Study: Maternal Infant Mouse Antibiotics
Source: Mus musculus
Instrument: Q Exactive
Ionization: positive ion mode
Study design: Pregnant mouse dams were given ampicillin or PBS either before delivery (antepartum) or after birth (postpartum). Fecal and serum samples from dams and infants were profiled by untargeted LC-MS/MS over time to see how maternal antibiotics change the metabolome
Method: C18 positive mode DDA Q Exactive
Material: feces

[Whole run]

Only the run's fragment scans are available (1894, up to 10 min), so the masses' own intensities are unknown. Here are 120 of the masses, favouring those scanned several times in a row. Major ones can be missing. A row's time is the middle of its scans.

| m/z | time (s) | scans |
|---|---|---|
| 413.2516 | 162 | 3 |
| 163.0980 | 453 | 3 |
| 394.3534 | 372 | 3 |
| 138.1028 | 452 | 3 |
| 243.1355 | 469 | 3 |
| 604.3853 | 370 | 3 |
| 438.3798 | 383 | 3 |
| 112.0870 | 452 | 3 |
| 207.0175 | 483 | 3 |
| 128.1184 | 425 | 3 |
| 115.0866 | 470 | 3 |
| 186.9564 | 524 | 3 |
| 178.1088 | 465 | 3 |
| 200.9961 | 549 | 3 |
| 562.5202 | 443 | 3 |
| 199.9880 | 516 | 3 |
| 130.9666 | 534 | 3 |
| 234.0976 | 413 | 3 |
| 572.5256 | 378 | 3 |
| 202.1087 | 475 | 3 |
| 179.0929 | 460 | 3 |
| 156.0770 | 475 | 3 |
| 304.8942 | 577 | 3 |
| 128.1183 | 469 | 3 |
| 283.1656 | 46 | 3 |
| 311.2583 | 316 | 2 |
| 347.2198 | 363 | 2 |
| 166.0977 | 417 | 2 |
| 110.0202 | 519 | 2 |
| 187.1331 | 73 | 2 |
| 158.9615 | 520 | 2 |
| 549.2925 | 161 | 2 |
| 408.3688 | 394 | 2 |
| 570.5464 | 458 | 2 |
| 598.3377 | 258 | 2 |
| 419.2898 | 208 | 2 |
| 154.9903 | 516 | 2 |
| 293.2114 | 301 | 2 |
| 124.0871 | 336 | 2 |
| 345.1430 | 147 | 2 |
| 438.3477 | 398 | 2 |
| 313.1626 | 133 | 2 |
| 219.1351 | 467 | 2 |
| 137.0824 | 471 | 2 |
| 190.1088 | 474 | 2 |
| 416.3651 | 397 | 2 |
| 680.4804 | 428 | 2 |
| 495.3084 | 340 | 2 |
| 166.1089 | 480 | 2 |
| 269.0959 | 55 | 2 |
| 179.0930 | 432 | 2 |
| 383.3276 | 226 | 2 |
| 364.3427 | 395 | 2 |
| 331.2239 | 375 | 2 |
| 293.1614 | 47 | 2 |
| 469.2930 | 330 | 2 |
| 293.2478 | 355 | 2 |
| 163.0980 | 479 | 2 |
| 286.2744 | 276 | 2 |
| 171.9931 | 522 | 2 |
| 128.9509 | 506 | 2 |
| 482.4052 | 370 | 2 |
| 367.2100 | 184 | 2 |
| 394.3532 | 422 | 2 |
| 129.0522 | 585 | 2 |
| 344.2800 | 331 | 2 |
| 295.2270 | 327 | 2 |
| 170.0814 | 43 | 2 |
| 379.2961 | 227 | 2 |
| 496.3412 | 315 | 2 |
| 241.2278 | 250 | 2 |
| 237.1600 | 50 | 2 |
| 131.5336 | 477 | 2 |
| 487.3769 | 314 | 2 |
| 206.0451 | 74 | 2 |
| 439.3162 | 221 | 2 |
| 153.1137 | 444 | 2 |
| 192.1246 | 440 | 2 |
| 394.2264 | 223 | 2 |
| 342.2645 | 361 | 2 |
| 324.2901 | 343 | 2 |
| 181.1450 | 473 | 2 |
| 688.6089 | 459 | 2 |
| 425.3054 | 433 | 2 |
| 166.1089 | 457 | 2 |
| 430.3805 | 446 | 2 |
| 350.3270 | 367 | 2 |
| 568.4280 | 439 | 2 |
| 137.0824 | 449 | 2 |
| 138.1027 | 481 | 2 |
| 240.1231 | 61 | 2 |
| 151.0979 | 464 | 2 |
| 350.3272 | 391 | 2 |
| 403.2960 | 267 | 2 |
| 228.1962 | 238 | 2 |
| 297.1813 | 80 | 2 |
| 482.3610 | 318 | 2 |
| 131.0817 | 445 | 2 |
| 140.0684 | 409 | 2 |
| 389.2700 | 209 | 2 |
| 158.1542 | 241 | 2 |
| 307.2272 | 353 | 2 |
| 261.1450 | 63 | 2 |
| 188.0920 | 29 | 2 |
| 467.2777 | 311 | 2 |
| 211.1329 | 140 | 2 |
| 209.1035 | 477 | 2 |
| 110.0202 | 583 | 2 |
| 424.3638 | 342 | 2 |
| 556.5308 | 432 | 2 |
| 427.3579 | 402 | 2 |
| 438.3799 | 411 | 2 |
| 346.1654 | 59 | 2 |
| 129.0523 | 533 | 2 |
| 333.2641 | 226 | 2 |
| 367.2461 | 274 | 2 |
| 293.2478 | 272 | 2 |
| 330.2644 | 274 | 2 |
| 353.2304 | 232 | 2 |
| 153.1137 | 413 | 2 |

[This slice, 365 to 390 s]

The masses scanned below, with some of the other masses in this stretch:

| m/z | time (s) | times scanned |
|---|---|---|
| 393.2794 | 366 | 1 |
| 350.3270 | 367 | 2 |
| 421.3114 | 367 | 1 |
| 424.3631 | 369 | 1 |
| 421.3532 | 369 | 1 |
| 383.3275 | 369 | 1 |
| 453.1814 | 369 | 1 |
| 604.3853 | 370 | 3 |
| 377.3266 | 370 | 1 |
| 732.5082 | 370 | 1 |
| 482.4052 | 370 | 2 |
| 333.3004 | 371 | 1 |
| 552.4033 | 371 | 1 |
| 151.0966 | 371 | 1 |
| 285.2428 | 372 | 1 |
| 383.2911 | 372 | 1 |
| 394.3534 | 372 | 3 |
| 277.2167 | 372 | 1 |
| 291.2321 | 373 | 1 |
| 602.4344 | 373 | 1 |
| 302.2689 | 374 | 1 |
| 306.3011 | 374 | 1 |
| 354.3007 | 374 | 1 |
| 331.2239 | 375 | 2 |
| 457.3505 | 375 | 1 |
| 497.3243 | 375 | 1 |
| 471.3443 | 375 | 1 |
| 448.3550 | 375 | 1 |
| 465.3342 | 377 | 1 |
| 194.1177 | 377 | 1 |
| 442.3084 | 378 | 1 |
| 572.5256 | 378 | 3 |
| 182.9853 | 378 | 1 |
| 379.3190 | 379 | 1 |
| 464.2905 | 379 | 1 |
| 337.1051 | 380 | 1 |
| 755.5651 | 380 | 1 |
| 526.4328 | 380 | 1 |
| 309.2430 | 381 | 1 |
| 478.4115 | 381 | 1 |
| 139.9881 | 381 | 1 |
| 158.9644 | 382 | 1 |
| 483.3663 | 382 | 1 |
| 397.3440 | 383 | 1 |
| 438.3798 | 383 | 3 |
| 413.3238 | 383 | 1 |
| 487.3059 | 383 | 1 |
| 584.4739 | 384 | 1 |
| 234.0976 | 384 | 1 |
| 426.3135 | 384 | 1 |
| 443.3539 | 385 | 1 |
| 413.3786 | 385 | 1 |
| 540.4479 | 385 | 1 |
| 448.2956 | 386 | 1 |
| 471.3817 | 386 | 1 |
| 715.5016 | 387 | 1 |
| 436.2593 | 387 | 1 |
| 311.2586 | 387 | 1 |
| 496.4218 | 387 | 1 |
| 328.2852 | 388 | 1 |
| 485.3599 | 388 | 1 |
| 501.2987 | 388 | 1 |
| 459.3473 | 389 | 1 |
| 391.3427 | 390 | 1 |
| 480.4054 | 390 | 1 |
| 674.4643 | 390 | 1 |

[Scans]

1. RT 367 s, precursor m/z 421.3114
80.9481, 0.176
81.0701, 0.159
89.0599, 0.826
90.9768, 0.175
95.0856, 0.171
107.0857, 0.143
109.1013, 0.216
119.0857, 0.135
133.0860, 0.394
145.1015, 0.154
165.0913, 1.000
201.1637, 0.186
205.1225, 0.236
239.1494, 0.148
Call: Best ion formula, uncertain: C29H41O2+. This scan alone may not settle the call.
Peaks:
- 205.1225 = C13H17O2+
- 201.1637 = C15H21+
- 165.0913 = C10H13O2+
- 145.1015 = C11H13+
- 119.0857 = C9H11+
- 109.1013 = C8H13+
- 107.0857 = C8H11+
- 95.0856 = C7H11+
- 81.0701 = C6H9+
Candidates, with the chance of each:
- CC(C)=CCCC(C)=CC=CC(C)=CC=CC1(C)CCc2c(C)c(O)c(C)c(C)c2O1 as [M+H]+, p=0.16
- COc1cc(C)c(OC)c(CC=C(C)CC(O)C=C(C)CCC=C(C)C(O)CC=C(C)C)c1 as [M+H-2H2O]+ (in silico), p=0.06
- something else, p=0.78

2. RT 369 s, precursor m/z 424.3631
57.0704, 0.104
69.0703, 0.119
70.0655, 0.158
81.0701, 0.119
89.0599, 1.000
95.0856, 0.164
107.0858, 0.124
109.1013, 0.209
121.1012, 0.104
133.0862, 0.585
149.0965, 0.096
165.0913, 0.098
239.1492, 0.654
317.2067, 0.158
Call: [M+NH4]+ of C22H46O6; probably Laureth-5, CCCCCCCCCCCCOCCOCCOCCOCCOCCO or a near isomer. Class: Organooxygen compounds.
Peaks:
- 239.1492 = C10H23O6+
- 165.0913 = C10H13O2+
- 149.0965 = C10H13O+
- 121.1012 = C9H13+
- 109.1013 = C8H13+
- 107.0858 = C8H11+
- 95.0856 = C7H11+
- 81.0701 = C6H9+
- 69.0703 = C5H9+
- 57.0704 = C4H9+
Candidates for C22H46O6 [M+NH4]+, with the chance of each:
- Laureth-5, CCCCCCCCCCCCOCCOCCOCCOCCOCCO, p=0.14
- CCCCCCCCCCC(C)OCCOCCOCCOCCOCCO, p=0.08
- CCCCCCCCCC(CC)OCCOCCOCCOCCOCCO, p=0.05
- something else, p=0.73

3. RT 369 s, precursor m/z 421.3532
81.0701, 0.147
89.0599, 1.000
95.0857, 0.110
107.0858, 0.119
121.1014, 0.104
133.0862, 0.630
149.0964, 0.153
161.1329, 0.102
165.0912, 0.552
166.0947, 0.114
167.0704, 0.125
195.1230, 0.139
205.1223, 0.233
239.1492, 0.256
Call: C23H49O6+; most likely C23H48O6 as [M+H]+. No structure assigned. Class: Organooxygen compounds. This scan alone may not settle the call.
Peaks:
- 239.1492 = C10H23O6+
- 195.1230 = C8H19O5+
- 165.0912 = C10H13O2+
- 161.1329 = C12H17+
- 149.0964 = C10H13O+
- 121.1014 = C9H13+
- 107.0858 = C8H11+
- 95.0857 = C7H11+
- 81.0701 = C6H9+
Candidates for C23H48O6 [M+H]+, with the chance of each:
- 2-[2-[2-[2-(2-tridecoxyethoxy)ethoxy]ethoxy]ethoxy]ethanol, CCCCCCCCCCCCCOCCOCCOCCOCCOCCO, p=0.43
- something else, p=0.57

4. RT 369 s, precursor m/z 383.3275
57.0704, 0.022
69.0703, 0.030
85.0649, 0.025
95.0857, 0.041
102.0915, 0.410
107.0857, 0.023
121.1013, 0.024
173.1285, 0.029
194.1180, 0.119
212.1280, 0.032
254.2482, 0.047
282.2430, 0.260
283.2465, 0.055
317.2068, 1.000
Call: Best ion formula, uncertain: C22H43N2O3+. This spectrum alone may not be enough to confirm it. Some main peaks are unassigned, so the spectrum may be mixed.

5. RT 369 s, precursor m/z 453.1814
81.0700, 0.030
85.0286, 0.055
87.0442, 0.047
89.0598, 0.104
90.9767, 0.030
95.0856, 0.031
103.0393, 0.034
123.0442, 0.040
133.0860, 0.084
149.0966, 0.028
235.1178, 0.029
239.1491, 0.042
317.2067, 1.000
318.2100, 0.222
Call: By mass alone: 133.0860 C6H13O3+, 89.0598 C4H9O2+, 85.0286 C4H5O2+.

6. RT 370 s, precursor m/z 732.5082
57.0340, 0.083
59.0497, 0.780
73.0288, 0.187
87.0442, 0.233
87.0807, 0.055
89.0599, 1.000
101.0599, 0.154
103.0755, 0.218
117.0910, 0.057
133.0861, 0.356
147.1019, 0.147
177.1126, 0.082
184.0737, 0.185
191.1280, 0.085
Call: By mass alone: 147.1019 C7H15O3+, 133.0861 C6H13O3+, 117.0910 C6H13O2+, 103.0755 C5H11O2+, 101.0599 C5H9O2+, 89.0599 C4H9O2+, 87.0807 C5H11O+, 87.0442 C4H7O2+, 73.0288 C3H5O2+, 59.0497 C3H7O+, 57.0340 C3H5O+. Often a marker: 133.0861 (polyethylene glycol unit), 89.0599 (polyethylene glycol unit); isomers are possible.

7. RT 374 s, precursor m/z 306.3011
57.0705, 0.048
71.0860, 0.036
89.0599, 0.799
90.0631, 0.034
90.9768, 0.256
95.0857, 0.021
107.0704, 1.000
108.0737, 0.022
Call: [M+NH4]+ of C17H36O3; a weak lead is 2-(2-tridecoxyethoxy)ethanol, CCCCCCCCCCCCCOCCOCCO or something close to it.
Peaks:
- 107.0704 = C4H11O3+
- 57.0705 = C4H9+

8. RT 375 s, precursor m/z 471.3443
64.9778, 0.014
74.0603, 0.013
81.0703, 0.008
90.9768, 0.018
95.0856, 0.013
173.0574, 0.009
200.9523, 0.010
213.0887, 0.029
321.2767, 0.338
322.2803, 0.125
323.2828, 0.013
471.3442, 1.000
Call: Best ion formula, uncertain: C28H48NaO4+. This scan alone may not settle the call.
Peaks:
- 471.3442 = C28H48NaO4+ precursor
- 321.2767 = C19H38NaO2+
- 213.0887 = C12H14NaO2+

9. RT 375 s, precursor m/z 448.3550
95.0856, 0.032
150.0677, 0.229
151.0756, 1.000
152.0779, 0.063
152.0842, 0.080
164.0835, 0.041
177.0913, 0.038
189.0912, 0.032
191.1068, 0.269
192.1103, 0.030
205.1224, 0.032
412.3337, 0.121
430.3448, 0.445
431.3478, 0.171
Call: Ranked ion formulas (unconfirmed): C24H51NO4P+ 0.37; C26H46N3O3+ 0.09. Neutral losses: H2O to 430.3448, 2 H2O to 412.3337. By mass alone: 151.0756 C9H11O2+.

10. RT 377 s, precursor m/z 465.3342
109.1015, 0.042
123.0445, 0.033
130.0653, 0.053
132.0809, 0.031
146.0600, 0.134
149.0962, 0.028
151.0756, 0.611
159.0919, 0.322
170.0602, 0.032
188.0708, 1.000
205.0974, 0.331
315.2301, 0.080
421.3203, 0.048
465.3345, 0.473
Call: The ion is C29H46NaO3+. Another ion of the same compound would help confirm this. Some main peaks are unassigned, so the spectrum may be mixed.

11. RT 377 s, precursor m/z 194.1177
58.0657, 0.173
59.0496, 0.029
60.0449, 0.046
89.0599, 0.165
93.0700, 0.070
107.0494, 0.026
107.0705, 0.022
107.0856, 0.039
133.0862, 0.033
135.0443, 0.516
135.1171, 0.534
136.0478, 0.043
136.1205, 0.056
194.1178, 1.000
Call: Best ion formula, uncertain: C11H16NO2+.
Peaks:
- 194.1178 = C11H16NO2+ precursor
- 135.1171 = C10H15+
- 135.0443 = C8H7O2+
- 107.0856 = C8H11+
- 107.0494 = C7H7O+
- 93.0700 = C7H9+
- 60.0449 = C2H6NO+
- 59.0496 = C3H7O+
- 58.0657 = C3H8N+

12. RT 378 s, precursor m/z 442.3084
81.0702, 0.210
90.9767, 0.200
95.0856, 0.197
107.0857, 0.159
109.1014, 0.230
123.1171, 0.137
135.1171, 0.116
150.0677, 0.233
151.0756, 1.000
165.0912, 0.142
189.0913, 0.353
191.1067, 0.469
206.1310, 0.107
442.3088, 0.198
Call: Ranked ion formulas (unconfirmed): C24H45NO4P+ 0.60. The first would be C24H44NO4P as [M+H]+. Assuming C24H45NO4P+: assigned ions: 135.1171 C10H15+, 123.1171 C9H15+, 109.1014 C8H13+, 107.0857 C8H11+, 95.0856 C7H11+, 81.0702 C6H9+.

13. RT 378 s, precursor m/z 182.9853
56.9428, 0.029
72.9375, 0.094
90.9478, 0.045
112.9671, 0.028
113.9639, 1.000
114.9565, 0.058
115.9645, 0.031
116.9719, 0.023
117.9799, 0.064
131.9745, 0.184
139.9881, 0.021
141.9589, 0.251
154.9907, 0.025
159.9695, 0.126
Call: Reads as inorganic or metal-containing ion.

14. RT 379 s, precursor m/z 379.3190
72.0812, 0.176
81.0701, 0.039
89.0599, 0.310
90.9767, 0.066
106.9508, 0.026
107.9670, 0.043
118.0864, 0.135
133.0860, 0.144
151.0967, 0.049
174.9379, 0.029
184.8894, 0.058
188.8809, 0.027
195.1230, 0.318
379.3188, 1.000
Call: By mass alone: 151.0967 C6H15O4+, 133.0860 C6H13O3+, 118.0864 C5H12NO2+, 89.0599 C4H9O2+, 81.0701 C6H9+, 72.0812 C4H10N+. Often a marker: 133.0860 (polyethylene glycol unit), 89.0599 (polyethylene glycol unit); isomers are possible.

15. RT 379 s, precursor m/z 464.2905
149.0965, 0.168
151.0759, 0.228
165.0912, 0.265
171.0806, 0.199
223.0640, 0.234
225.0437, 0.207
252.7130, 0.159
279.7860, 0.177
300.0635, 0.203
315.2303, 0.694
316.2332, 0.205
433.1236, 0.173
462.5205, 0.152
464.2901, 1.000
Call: By mass alone: 165.0912 C10H13O2+, 151.0759 C9H11O2+, 149.0965 C10H13O+.

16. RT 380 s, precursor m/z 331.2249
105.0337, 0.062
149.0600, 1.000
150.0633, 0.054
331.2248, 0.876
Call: Best ion formula, uncertain: C19H32NaO3+. Another ion of the same compound would help confirm this.
Peaks:
- 331.2248 = C19H32NaO3+ precursor
- 149.0600 = C9H9O2+
- 105.0337 = C7H5O+

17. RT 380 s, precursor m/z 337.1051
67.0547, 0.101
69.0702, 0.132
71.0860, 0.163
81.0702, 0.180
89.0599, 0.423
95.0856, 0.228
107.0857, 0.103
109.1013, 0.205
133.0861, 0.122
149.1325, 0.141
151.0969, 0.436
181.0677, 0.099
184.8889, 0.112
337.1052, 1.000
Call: Best ion formula, uncertain: C18H18NaO5+.
Peaks:
- 337.1052 = C18H18NaO5+ precursor
- 109.1013 = C8H13+
- 107.0857 = C8H11+
- 95.0856 = C7H11+
- 81.0702 = C6H9+
- 71.0860 = C5H11+
- 69.0702 = C5H9+
- 67.0547 = C5H7+

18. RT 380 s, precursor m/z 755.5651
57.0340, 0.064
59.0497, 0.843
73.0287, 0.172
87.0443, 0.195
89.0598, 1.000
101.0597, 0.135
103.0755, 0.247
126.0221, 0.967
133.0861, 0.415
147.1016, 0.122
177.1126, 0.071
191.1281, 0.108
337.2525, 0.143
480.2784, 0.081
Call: By mass alone: 147.1016 C7H15O3+, 133.0861 C6H13O3+, 103.0755 C5H11O2+, 101.0597 C5H9O2+, 89.0598 C4H9O2+, 87.0443 C4H7O2+, 73.0287 C3H5O2+, 59.0497 C3H7O+, 57.0340 C3H5O+. Often a marker: 133.0861 (polyethylene glycol unit), 89.0598 (polyethylene glycol unit); isomers are possible.

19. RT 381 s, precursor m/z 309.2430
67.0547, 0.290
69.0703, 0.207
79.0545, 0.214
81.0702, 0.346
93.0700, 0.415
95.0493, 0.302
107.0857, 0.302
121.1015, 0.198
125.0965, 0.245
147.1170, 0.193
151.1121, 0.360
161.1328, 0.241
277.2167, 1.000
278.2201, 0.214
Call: Probably FA 18:3;O methyl ester, C19H32O3, as [M+H]+.
Peaks:
- 277.2167 = C18H29O2+
- 161.1328 = C12H17+
- 151.1121 = C10H15O+
- 147.1170 = C11H15+
- 125.0965 = C8H13O+
- 121.1015 = C9H13+
- 107.0857 = C8H11+
- 95.0493 = C6H7O+
- 93.0700 = C7H9+
- 81.0702 = C6H9+
- 79.0545 = C6H7+
- 69.0703 = C5H9+
- 67.0547 = C5H7+

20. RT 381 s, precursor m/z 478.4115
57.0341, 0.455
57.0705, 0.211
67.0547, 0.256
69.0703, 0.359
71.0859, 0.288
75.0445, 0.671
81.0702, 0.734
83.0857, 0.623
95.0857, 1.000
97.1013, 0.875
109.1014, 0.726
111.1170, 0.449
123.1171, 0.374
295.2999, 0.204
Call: C26H56NO6+; most likely C26H52O6 as [M+NH4]+. No structure assigned. Another ion of the same compound would help confirm this.
Peaks:
- 123.1171 = C9H15+
- 111.1170 = C8H15+
- 109.1014 = C8H13+
- 97.1013 = C7H13+
- 95.0857 = C7H11+
- 83.0857 = C6H11+
- 81.0702 = C6H9+
- 75.0445 = C3H7O2+
- 71.0859 = C5H11+
- 69.0703 = C5H9+
- 67.0547 = C5H7+
- 57.0705 = C4H9+
- 57.0341 = C3H5O+

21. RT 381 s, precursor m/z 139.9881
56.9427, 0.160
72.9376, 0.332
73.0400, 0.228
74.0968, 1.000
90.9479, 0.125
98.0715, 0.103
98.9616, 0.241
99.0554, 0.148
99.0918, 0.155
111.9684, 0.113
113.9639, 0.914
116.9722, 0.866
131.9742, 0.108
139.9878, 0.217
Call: Reads as inorganic or metal-containing ion. This scan alone may not settle the call.

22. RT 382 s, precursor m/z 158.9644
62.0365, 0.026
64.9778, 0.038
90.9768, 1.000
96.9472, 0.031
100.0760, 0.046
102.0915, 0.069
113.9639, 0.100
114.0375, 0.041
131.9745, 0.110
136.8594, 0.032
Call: Reads as salt cluster ion.

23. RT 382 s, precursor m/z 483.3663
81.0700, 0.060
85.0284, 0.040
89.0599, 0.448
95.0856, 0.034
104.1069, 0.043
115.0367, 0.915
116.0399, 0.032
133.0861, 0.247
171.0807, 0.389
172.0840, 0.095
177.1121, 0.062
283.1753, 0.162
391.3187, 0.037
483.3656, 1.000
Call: Comes out with scan 20, and together they fit one molecule, C26H52O6, as [M+NH4]+ there and [M+Na]+ here. That would make the ion C26H52NaO6+.
Peaks:
- 483.3656 = C26H52NaO6+ precursor
- 391.3187 = C23H44NaO3+
- 115.0367 = C3H8NaO3+
- 85.0284 = C4H5O2+
- 81.0700 = C6H9+

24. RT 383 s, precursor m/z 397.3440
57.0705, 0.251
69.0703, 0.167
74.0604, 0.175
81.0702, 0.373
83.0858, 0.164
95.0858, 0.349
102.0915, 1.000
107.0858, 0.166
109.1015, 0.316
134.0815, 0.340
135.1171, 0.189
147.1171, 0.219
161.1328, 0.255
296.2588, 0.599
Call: Ranked ion formulas (unconfirmed): C23H45N2O3+ 0.48. By mass alone: 161.1328 C12H17+, 147.1171 C11H15+, 135.1171 C10H15+, 134.0815 C5H12NO3+, 109.1015 C8H13+, 107.0858 C8H11+, 102.0915 C5H12NO+, 95.0858 C7H11+, 83.0858 C6H11+, 81.0702 C6H9+, 74.0604 C3H8NO+, 69.0703 C5H9+, 57.0705 C4H9+.

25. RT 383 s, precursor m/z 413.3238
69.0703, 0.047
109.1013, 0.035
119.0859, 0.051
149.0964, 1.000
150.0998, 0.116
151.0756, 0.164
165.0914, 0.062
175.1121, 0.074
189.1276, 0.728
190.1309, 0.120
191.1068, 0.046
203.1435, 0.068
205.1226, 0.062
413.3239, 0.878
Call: Best ion formula, uncertain: C22H46NaO5+. Another ion of the same compound would help confirm this.

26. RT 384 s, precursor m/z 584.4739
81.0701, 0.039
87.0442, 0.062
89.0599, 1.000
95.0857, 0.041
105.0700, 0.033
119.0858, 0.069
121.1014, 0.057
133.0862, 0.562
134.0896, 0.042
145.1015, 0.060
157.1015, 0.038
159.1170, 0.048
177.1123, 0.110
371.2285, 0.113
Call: [M+NH4]+ of C30H62O9; a weak lead is CCCCCCCCCCCCCCOCCOCCOCCOCCOCCOCCOCCOCCO or something close to it. Class: Organooxygen compounds.
Peaks:
- 371.2285 = C16H35O9+
- 177.1123 = C8H17O4+
- 159.1170 = C12H15+
- 145.1015 = C11H13+
- 133.0862 = C6H13O3+
- 121.1014 = C9H13+
- 119.0858 = C9H11+
- 95.0857 = C7H11+
- 89.0599 = C4H9O2+
- 87.0442 = C4H7O2+

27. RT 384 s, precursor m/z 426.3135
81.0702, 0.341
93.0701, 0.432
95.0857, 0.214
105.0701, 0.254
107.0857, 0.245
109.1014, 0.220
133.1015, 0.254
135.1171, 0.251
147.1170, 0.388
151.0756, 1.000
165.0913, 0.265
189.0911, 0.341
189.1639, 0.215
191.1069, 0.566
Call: Ranked ion formulas (unconfirmed): C24H45NO3P+ 0.21. By mass alone: 165.0913 C10H13O2+, 151.0756 C9H11O2+, 147.1170 C11H15+, 135.1171 C10H15+, 133.1015 C10H13+, 109.1014 C8H13+, 107.0857 C8H11+, 105.0701 C8H9+, 95.0857 C7H11+, 93.0701 C7H9+, 81.0702 C6H9+.

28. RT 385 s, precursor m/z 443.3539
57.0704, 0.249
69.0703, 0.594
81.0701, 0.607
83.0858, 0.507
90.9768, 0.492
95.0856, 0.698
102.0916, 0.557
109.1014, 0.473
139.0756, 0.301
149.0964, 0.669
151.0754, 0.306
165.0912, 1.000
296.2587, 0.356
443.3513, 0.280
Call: The ion is C29H47O3+. This scan alone may not settle the call.
Peaks:
- 443.3513 = C29H47O3+ precursor
- 165.0912 = C10H13O2+
- 151.0754 = C9H11O2+
- 149.0964 = C10H13O+
- 139.0756 = C8H11O2+
- 109.1014 = C8H13+
- 95.0856 = C7H11+
- 83.0858 = C6H11+
- 81.0701 = C6H9+
- 69.0703 = C5H9+
- 57.0704 = C4H9+

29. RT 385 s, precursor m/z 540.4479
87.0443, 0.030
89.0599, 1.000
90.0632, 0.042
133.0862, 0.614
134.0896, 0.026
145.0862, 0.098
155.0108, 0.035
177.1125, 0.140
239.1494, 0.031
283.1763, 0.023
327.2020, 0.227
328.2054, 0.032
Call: [M+NH4]+ of C28H58O8; a weak lead is CCCCCCCCCCCCCCOCCOCCOCCOCCOCCOCCOCCO or something close to it. Class: Organooxygen compounds.
Peaks:
- 327.2020 = C14H31O8+
- 145.0862 = C7H13O3+

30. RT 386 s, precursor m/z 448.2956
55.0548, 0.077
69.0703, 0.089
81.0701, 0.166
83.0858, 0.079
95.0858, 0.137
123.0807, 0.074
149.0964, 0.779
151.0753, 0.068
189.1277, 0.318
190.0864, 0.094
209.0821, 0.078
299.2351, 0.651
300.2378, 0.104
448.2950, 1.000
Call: By mass alone: 149.0964 C10H13O+, 123.0807 C8H11O+, 95.0858 C7H11+, 83.0858 C6H11+, 81.0701 C6H9+, 69.0703 C5H9+, 55.0548 C4H7+.

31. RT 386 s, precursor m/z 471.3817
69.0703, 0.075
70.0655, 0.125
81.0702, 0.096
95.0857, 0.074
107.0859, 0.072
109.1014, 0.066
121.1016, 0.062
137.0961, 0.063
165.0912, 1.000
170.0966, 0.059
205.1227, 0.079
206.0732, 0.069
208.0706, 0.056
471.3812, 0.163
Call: By mass alone: 170.0966 C12H12N+, 165.0912 C10H13O2+, 137.0961 C9H13O+, 121.1016 C9H13+, 109.1014 C8H13+, 107.0859 C8H11+, 95.0857 C7H11+, 81.0702 C6H9+, 70.0655 C4H8N+, 69.0703 C5H9+.

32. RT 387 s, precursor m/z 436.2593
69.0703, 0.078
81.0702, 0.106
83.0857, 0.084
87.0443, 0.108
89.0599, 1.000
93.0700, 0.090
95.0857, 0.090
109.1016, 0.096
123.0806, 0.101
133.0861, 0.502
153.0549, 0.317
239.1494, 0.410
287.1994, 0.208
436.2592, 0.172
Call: By mass alone: 153.0549 C8H9O3+, 133.0861 C6H13O3+, 123.0806 C8H11O+, 109.1016 C8H13+, 95.0857 C7H11+, 93.0700 C7H9+, 89.0599 C4H9O2+, 87.0443 C4H7O2+, 83.0857 C6H11+, 81.0702 C6H9+, 69.0703 C5H9+. Often a marker: 133.0861 (polyethylene glycol unit), 89.0599 (polyethylene glycol unit); isomers are possible.

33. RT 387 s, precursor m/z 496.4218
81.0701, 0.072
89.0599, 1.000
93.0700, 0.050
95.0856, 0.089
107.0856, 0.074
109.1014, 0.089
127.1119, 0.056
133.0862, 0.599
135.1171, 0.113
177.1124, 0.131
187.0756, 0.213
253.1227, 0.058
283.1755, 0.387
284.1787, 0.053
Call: C26H58NO7+; most likely C26H54O7 as [M+NH4]+. No structure assigned. This scan alone may not settle the call.
Peaks:
- 283.1755 = C12H27O7+
- 135.1171 = C10H15+
- 127.1119 = C8H15O+
- 109.1014 = C8H13+
- 107.0856 = C8H11+
- 95.0856 = C7H11+
- 93.0700 = C7H9+
- 81.0701 = C6H9+
Candidates for C26H54O7 [M+NH4]+, with the chance of each:
- 3,6,9,12,15,18-Hexaoxadotriacontan-1-ol, CCCCCCCCCCCCCCOCCOCCOCCOCCOCCOCCO, p=0.28
- CCCCCCCCCCCCC(C)OCCOCCOCCOCCOCCOCCO (in silico), p=0.05
- something else, p=0.67

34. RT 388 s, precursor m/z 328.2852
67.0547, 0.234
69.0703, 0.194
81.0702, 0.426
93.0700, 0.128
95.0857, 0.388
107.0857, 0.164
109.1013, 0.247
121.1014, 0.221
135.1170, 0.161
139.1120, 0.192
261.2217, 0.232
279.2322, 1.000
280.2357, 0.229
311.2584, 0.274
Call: A weak lead: FA 18:2;O methyl ester, C19H34O3, [M+NH4]+.
Peaks:
- 311.2584 = C19H35O3+
- 279.2322 = C18H31O2+
- 261.2217 = C18H29O+
- 139.1120 = C9H15O+
- 135.1170 = C10H15+
- 121.1014 = C9H13+
- 109.1013 = C8H13+
- 107.0857 = C8H11+
- 95.0857 = C7H11+
- 93.0700 = C7H9+
- 81.0702 = C6H9+
- 69.0703 = C5H9+
- 67.0547 = C5H7+

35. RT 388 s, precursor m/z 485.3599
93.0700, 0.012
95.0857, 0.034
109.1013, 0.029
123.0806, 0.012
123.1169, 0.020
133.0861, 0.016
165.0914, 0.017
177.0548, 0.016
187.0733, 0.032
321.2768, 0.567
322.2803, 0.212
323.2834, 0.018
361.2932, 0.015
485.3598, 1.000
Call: By mass alone: 109.1013 C8H13+, 95.0857 C7H11+.

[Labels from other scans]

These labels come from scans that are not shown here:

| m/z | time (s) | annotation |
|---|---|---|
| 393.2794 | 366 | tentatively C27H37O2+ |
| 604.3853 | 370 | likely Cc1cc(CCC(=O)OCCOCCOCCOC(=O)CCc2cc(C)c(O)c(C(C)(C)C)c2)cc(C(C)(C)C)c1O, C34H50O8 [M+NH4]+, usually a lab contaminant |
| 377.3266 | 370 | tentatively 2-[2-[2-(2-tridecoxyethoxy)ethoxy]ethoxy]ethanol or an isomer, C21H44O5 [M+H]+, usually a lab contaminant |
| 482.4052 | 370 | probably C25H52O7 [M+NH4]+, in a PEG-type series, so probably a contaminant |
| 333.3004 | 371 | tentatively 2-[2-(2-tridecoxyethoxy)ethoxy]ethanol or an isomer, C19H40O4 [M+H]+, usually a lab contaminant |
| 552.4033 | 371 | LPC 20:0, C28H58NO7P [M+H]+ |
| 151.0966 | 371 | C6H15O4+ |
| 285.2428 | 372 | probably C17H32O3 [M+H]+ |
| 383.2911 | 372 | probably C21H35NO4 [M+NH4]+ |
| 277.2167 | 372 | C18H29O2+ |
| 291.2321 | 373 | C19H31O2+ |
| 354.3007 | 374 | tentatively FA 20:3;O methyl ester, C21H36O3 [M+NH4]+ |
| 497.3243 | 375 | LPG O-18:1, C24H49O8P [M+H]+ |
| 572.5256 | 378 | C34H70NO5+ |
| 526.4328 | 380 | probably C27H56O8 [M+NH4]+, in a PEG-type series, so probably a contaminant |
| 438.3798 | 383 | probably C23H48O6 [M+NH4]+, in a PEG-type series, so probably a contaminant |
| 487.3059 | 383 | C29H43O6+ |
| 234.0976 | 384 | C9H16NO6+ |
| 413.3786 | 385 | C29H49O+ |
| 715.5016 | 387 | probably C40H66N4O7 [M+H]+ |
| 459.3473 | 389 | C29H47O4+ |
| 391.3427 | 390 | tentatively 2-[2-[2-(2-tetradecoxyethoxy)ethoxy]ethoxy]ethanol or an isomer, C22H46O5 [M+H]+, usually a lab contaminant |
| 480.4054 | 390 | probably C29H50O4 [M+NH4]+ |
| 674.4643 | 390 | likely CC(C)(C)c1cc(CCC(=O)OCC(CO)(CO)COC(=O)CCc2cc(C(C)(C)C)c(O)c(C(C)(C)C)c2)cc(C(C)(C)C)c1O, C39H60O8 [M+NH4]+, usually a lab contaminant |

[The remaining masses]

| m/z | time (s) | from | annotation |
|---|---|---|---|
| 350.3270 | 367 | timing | probably [M+NH4]+ of the molecule that gives 333.3004 (tentatively 2-[2-(2-tridecoxyethoxy)ethoxy]ethanol or an isomer), usually a lab contaminant |
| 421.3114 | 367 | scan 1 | tentatively C29H41O2+ |
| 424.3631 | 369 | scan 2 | likely Laureth-5 or an isomer, C22H46O6 [M+NH4]+, usually a lab contaminant |
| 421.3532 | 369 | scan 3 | probably C23H48O6 [M+H]+ |
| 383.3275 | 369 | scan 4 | tentatively C22H43N2O3+ (the spectrum may be mixed) |
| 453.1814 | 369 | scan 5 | unknown |
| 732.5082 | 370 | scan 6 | unknown |
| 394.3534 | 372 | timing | probably [M+NH4]+ of the molecule that gives 377.3266 (C21H44O5), usually a lab contaminant |
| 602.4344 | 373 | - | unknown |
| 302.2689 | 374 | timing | probably [M+NH4]+ of the molecule that gives 285.2428 (C17H32O3) |
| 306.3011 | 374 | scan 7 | tentatively 2-(2-tridecoxyethoxy)ethanol or an isomer, C17H36O3 [M+NH4]+, usually a lab contaminant |
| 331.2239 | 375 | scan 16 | tentatively C19H32NaO3+ |
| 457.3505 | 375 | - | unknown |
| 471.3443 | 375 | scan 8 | tentatively C28H48NaO4+ |
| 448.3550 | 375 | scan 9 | unknown |
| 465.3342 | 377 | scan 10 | probably C29H46NaO3+ (the spectrum may be mixed) |
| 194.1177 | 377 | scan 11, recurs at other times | tentatively C11H16NO2+ (perhaps background, or a peak's tail) |
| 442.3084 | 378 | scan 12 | unknown |
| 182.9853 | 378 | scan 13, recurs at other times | probably an inorganic or metal-containing ion (perhaps background, or a peak's tail) |
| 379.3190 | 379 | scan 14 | unknown |
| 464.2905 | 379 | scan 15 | unknown |
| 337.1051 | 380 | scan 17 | tentatively C18H18NaO5+ |
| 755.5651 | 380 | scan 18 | unknown |
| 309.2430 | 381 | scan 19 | likely FA 18:3;O methyl ester, C19H32O3 [M+H]+ |
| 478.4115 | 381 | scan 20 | probably C26H52O6 [M+NH4]+ |
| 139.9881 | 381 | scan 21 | probably an inorganic or metal-containing ion |
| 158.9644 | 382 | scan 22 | probably a salt cluster ion |
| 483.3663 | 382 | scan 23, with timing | probably [M+Na]+ of the molecule that gives 478.4115 (C26H52O6) |
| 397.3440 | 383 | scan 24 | unknown |
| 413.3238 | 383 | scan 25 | tentatively C22H46NaO5+ |
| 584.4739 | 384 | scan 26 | tentatively CCCCCCCCCCCCCCOCCOCCOCCOCCOCCOCCOCCOCCO or an isomer, C30H62O9 [M+NH4]+, usually a lab contaminant |
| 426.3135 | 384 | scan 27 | unknown |
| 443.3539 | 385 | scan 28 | probably C29H47O3+ |
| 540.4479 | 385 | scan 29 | tentatively CCCCCCCCCCCCCCOCCOCCOCCOCCOCCOCCOCCO or an isomer, C28H58O8 [M+NH4]+, usually a lab contaminant |
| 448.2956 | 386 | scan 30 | unknown |
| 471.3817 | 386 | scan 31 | unknown |
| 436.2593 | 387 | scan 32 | unknown |
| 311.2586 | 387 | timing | probably [M+H]+ of the molecule that gives 328.2852 (tentatively FA 18:2;O methyl ester) |
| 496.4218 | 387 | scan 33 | probably C26H54O7 [M+NH4]+, in a PEG-type series, so probably a contaminant |
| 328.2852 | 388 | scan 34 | tentatively FA 18:2;O methyl ester, C19H34O3 [M+NH4]+ |
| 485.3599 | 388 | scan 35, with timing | probably [M+Na]+ of the molecule that gives 480.4054 (C29H50O4) |
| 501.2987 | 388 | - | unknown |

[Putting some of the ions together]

- At 370 s, 2 masses probably come from one molecule, tentatively 2-[2-[2-(2-tridecoxyethoxy)ethoxy]ethoxy]ethanol or an isomer (C21H44O5), usually a lab contaminant: 377.3266 [M+H]+ and 394.3534 [M+NH4]+.
- At 371 s, 2 masses probably come from one molecule, tentatively 2-[2-(2-tridecoxyethoxy)ethoxy]ethanol or an isomer (C19H40O4), usually a lab contaminant: 333.3004 [M+H]+ and 350.3270 [M+NH4]+.
- At 372 s, 2 masses probably come from one molecule, C17H32O3: 285.2428 [M+H]+ and 302.2689 [M+NH4]+.
- At 381 s, 2 masses probably come from one molecule, C26H52O6: 478.4115 [M+NH4]+ and 483.3663 [M+Na]+.
- At 388 s, 2 masses probably come from one molecule, tentatively FA 18:2;O methyl ester (C19H34O3): 328.2852 [M+NH4]+ and 311.2586 [M+H]+.
- At 390 s, 2 masses probably come from one molecule, C29H50O4: 480.4054 [M+NH4]+ and 485.3599 [M+Na]+.